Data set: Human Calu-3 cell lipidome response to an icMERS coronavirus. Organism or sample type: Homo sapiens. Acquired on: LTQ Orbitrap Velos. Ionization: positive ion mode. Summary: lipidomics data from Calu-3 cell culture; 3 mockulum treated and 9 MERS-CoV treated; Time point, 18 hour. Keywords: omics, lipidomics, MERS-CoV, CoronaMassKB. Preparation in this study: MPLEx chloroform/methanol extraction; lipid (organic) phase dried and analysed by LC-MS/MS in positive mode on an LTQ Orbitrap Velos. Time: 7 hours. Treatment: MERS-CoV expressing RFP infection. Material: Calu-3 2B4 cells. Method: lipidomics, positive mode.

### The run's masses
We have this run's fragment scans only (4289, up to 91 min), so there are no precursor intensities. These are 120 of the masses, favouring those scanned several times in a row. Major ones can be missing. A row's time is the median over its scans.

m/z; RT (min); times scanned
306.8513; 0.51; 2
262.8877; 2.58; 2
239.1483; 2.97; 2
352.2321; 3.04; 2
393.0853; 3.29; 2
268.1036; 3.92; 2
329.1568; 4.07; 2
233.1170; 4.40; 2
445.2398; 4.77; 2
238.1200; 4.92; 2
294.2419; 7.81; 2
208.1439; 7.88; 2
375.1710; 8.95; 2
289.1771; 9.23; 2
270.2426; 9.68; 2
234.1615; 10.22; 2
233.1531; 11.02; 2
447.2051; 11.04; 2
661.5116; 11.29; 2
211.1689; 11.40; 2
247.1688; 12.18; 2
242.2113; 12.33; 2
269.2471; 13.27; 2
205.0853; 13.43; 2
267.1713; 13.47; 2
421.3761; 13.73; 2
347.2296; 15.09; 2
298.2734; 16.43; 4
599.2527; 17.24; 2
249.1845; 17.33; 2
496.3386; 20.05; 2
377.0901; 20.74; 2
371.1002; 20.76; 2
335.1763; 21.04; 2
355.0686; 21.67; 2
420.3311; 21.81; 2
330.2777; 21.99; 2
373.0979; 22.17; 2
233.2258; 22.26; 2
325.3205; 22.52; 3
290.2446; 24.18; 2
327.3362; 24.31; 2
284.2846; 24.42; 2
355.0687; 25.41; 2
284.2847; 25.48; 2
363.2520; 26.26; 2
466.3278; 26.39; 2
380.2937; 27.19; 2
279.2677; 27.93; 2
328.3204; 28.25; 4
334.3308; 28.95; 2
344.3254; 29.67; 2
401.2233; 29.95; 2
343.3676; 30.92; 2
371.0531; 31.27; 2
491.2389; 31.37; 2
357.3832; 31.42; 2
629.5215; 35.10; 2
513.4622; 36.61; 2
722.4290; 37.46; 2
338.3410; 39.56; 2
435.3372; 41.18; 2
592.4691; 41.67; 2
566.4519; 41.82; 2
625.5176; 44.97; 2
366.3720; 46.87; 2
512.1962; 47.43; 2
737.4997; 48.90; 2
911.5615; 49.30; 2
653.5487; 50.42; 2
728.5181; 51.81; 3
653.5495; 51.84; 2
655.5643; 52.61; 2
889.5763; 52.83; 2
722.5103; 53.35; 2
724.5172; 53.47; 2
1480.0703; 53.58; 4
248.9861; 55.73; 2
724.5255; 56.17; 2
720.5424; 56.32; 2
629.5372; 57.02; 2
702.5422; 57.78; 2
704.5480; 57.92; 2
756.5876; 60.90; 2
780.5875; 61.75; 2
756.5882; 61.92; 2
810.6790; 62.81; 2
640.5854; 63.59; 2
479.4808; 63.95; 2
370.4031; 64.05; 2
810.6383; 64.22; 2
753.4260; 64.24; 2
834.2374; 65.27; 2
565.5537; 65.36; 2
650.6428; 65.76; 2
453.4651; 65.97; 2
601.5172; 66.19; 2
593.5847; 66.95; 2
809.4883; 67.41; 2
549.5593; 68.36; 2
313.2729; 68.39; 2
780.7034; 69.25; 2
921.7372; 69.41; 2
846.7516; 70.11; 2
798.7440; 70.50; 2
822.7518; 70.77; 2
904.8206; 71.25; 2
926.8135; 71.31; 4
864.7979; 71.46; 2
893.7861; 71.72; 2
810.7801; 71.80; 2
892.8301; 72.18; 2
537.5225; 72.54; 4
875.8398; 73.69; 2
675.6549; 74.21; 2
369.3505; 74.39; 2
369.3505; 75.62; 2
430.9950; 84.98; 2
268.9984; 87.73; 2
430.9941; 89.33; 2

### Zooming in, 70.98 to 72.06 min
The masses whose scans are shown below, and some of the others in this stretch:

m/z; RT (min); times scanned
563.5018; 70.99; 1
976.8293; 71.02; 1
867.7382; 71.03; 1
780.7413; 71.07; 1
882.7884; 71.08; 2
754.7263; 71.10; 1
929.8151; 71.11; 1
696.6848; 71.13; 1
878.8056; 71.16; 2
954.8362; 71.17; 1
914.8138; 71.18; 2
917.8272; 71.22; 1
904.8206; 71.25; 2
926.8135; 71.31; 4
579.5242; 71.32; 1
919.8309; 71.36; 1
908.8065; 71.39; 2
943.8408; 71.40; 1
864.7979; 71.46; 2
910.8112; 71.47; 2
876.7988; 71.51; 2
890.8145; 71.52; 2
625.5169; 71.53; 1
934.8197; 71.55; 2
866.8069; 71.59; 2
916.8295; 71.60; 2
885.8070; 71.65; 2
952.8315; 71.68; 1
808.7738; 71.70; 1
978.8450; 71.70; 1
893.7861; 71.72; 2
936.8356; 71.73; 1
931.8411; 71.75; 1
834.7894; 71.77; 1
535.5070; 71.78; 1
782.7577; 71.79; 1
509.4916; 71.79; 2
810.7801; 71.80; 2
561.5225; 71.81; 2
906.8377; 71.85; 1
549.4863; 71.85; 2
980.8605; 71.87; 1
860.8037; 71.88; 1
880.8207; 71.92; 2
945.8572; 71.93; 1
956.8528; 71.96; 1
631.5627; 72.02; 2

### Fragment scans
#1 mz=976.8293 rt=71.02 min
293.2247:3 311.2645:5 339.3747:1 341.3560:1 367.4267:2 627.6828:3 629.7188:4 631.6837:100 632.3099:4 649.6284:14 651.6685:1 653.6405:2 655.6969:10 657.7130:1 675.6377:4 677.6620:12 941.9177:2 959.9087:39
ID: Composition C63H110NO6+; not identified further. A better scan would help confirm this.

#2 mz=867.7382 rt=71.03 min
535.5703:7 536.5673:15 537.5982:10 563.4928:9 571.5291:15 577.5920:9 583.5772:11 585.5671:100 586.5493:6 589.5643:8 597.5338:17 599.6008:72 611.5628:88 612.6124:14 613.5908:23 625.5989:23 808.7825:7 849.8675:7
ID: Composition C54H100NaO6+; not identified further. A better scan would help confirm this.

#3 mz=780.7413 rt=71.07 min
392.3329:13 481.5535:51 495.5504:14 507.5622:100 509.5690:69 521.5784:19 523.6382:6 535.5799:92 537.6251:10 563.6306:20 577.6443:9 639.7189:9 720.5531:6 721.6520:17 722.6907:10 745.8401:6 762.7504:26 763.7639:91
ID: Best ion formula, uncertain: C49H98NO5+.

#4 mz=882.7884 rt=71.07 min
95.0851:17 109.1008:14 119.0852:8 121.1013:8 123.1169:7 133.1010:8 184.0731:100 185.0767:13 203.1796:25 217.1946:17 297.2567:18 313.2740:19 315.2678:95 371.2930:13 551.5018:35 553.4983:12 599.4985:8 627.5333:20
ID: Fragments with one fitting formula: 133.1010 C10H13+, 123.1169 C9H15+, 121.1013 C9H13+, 119.0852 C9H11+, 109.1008 C8H13+, 95.0851 C7H11+.

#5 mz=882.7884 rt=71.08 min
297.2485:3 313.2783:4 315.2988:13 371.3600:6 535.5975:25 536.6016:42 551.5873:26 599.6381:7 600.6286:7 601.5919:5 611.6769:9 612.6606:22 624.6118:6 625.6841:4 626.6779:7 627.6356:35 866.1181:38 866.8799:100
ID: Best ion formula, uncertain: C57H104NO5+.

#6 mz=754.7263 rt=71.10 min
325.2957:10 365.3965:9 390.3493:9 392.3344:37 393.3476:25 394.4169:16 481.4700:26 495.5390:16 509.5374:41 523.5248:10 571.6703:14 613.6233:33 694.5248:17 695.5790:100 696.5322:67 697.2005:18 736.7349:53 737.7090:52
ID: Best ion formula, uncertain: C47H96NO5+. A better scan would help confirm this.

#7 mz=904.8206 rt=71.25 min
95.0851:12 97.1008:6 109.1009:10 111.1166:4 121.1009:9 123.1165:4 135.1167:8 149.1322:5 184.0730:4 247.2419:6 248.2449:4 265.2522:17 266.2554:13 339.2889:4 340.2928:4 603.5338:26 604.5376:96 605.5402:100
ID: Best ion formula, uncertain: C57H108NO6+. What was isolated is the M+2 isotope of that ion.

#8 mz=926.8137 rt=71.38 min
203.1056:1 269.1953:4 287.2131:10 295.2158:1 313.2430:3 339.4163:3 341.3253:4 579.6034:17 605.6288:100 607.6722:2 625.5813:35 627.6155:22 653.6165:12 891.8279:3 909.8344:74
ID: Composition C59H108NO6+; not identified further. A better scan would help confirm this.

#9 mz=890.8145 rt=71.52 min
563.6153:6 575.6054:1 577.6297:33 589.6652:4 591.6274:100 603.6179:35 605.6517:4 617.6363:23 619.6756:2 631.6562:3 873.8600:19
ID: Composition C56H108NO6+; not identified further. A better scan would help confirm this.

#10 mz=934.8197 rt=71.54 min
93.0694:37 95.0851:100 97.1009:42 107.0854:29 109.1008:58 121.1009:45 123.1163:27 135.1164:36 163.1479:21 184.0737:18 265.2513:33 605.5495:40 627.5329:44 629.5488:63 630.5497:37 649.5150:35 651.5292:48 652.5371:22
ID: Best ion formula, uncertain: C61H108NO5+. This ion alone may not settle the call. (p = 0.76).
Peak assignments: 649.5150 C43H69O4+; 629.5488 C41H73O4+; 627.5329 C41H71O4+; 605.5495 C39H73O4+; 265.2513 C18H33O+; 163.1479 C12H19+; 135.1164 C10H15+; 123.1163 C9H15+; 121.1009 C9H13+; 109.1008 C8H13+; 107.0854 C8H11+; 97.1009 C7H13+; 95.0851 C7H11+; 93.0694 C7H9+

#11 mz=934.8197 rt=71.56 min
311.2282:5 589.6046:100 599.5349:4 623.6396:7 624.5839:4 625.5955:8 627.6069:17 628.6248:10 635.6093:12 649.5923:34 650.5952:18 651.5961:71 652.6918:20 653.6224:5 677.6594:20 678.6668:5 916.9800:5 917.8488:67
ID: Best ion formula, uncertain: C61H108NO5+. A better scan would help confirm this.

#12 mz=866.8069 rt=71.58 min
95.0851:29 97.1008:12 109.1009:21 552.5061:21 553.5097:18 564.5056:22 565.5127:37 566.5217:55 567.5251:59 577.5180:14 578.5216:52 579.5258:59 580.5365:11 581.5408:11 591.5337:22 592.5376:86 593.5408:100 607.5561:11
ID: Best ion formula, uncertain: C54H106NO6+. What was isolated is the M+2 isotope of that ion.

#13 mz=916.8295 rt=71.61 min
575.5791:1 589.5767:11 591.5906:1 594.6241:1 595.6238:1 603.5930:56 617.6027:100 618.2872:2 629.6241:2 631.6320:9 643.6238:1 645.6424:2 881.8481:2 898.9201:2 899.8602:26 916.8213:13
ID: Best ion formula, uncertain: C58H110NO6+.

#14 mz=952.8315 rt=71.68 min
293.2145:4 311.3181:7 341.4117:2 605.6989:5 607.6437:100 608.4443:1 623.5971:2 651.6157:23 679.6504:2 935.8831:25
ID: Best ion formula, uncertain: C61H110NO6+. A better scan would help confirm this.

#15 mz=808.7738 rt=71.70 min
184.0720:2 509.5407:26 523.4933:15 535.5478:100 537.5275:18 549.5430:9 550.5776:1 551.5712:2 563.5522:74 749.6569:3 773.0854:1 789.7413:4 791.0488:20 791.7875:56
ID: Best ion formula, uncertain: C51H102NO5+. A better scan would help confirm this.

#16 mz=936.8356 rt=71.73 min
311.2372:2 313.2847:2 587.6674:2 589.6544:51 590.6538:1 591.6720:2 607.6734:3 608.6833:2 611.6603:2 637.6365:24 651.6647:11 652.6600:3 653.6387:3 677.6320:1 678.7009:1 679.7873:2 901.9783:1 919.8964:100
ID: Best ion formula, uncertain: C61H110NO5+. A better scan would help confirm this.

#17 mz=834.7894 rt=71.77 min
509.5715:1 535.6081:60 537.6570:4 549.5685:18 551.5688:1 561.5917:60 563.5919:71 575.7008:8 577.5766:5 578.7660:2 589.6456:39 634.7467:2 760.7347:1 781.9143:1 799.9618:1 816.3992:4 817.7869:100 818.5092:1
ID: Best ion formula, uncertain: C53H104NO5+.

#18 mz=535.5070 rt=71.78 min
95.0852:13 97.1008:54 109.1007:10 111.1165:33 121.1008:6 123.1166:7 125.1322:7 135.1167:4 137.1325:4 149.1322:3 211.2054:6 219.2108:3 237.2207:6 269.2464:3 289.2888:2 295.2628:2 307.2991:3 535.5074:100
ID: Best ion formula, uncertain: C35H67O3+. (p = 0.58).
Peak assignments: 535.5074 precursor; 307.2991 C21H39O+; 289.2888 C21H37+; 269.2464 C17H33O2+; 237.2207 C16H29O+; 219.2108 C16H27+; 211.2054 C14H27O+; 149.1322 C11H17+; 137.1325 C10H17+; 135.1167 C10H15+; 125.1322 C9H17+; 123.1166 C9H15+; 121.1008 C9H13+; 111.1165 C8H15+; 109.1007 C8H13+; 97.1008 C7H13+; 95.0852 C7H11+

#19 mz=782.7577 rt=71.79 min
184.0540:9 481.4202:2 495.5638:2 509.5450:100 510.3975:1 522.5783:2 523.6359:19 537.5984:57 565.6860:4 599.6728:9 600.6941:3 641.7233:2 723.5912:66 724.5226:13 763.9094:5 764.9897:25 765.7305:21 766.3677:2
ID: Best ion formula, uncertain: C49H100NO5+. Some main peaks are unassigned, so the spectrum may be mixed.

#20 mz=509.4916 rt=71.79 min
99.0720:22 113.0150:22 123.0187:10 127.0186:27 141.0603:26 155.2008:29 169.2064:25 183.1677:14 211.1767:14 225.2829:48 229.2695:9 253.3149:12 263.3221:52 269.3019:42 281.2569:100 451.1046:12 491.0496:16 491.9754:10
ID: Best ion formula, uncertain: C33H65O3+. A better scan would help confirm this. Some main peaks are unassigned, so the spectrum may be mixed.

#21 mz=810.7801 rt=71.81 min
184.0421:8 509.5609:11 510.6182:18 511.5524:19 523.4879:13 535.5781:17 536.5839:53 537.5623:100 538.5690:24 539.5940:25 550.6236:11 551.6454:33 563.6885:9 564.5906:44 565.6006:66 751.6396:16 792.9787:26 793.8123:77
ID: Best ion formula, uncertain: C51H102NO5+. What was isolated is the M+2 isotope of that ion.

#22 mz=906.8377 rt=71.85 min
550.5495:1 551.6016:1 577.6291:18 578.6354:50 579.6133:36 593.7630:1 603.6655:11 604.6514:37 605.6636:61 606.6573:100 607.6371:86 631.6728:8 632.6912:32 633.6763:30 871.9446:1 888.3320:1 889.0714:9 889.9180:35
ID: Best ion formula, uncertain: C57H110NO6+. What was isolated is the M+2 isotope of that ion.

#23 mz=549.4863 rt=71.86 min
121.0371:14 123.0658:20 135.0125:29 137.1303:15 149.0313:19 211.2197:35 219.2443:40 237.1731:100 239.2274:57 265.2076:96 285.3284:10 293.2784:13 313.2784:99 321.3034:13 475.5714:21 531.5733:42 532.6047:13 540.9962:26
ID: Composition C35H65O4+; not identified further. A better scan would help confirm this.

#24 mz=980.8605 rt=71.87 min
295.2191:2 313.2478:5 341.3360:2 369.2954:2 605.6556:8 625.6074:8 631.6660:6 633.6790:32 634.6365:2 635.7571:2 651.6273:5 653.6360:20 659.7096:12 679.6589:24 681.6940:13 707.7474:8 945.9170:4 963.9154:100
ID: Best ion formula, uncertain: C63H114NO6+.

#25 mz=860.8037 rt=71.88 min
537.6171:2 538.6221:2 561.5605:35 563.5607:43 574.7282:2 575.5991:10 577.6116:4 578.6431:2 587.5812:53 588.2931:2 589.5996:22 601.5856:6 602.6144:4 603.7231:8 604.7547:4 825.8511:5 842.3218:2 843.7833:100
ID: Best ion formula, uncertain: C55H106NO5+.

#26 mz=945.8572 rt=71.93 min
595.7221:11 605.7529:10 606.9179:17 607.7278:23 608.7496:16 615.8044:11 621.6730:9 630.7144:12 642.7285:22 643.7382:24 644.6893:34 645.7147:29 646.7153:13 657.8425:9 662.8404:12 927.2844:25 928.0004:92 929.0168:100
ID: Best ion formula, uncertain: C59H113N2O6+. This ion alone may not settle the call.

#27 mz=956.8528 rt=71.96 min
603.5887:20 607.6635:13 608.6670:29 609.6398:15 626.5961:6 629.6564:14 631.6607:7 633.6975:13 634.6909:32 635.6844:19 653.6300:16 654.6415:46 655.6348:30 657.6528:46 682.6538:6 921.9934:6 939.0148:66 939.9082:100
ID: Best ion formula, uncertain: C61H112NO6+. What was isolated is the M+2 isotope of that ion.

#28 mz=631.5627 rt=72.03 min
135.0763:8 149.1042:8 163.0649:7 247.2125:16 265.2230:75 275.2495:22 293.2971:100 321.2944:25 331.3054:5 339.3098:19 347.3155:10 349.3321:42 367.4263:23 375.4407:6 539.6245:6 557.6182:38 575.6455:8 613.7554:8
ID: Composition C41H75O4+; not identified further. A better scan would help confirm this.

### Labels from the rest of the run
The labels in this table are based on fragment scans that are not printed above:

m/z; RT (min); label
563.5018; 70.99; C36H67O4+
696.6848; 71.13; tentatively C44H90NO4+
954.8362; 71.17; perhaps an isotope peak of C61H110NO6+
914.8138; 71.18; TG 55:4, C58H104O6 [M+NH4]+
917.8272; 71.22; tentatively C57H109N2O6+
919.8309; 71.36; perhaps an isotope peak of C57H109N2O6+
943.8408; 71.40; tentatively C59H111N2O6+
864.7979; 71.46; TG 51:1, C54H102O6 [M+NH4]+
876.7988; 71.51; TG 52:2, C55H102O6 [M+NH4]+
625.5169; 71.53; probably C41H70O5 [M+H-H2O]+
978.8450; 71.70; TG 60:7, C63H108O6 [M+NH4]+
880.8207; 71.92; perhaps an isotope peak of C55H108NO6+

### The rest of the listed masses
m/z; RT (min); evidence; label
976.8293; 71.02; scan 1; probably C63H110NO6+
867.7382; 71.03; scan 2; probably C54H100NaO6+
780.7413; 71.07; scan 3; tentatively C49H98NO5+
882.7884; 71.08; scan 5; tentatively C57H104NO5+
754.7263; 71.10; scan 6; tentatively C47H96NO5+
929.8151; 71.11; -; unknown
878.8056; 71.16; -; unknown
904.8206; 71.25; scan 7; perhaps an isotope peak of C57H108NO6+
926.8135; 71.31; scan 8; probably C59H108NO6+
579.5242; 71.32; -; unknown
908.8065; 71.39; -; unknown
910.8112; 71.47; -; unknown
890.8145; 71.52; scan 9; probably C56H108NO6+
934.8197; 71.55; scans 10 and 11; tentatively C61H108NO5+
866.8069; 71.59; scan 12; perhaps an isotope peak of C54H106NO6+
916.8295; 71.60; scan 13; tentatively C58H110NO6+
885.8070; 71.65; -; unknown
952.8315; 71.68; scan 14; tentatively C61H110NO6+
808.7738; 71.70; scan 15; tentatively C51H102NO5+
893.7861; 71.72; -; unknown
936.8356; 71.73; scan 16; tentatively C61H110NO5+
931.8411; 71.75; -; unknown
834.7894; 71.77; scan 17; tentatively C53H104NO5+
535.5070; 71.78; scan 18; tentatively C35H67O3+
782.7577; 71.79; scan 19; tentatively C49H100NO5+ (the spectrum may be mixed)
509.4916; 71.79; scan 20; tentatively C33H65O3+ (the spectrum may be mixed)
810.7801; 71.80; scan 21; perhaps an isotope peak of C51H102NO5+
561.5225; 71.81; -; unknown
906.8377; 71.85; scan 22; perhaps an isotope peak of C57H110NO6+
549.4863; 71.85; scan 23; probably C35H65O4+
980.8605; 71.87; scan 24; tentatively C63H114NO6+
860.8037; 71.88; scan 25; tentatively C55H106NO5+
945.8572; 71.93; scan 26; tentatively C59H113N2O6+
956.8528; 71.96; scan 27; perhaps an isotope peak of C61H112NO6+
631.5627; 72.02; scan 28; probably C41H75O4+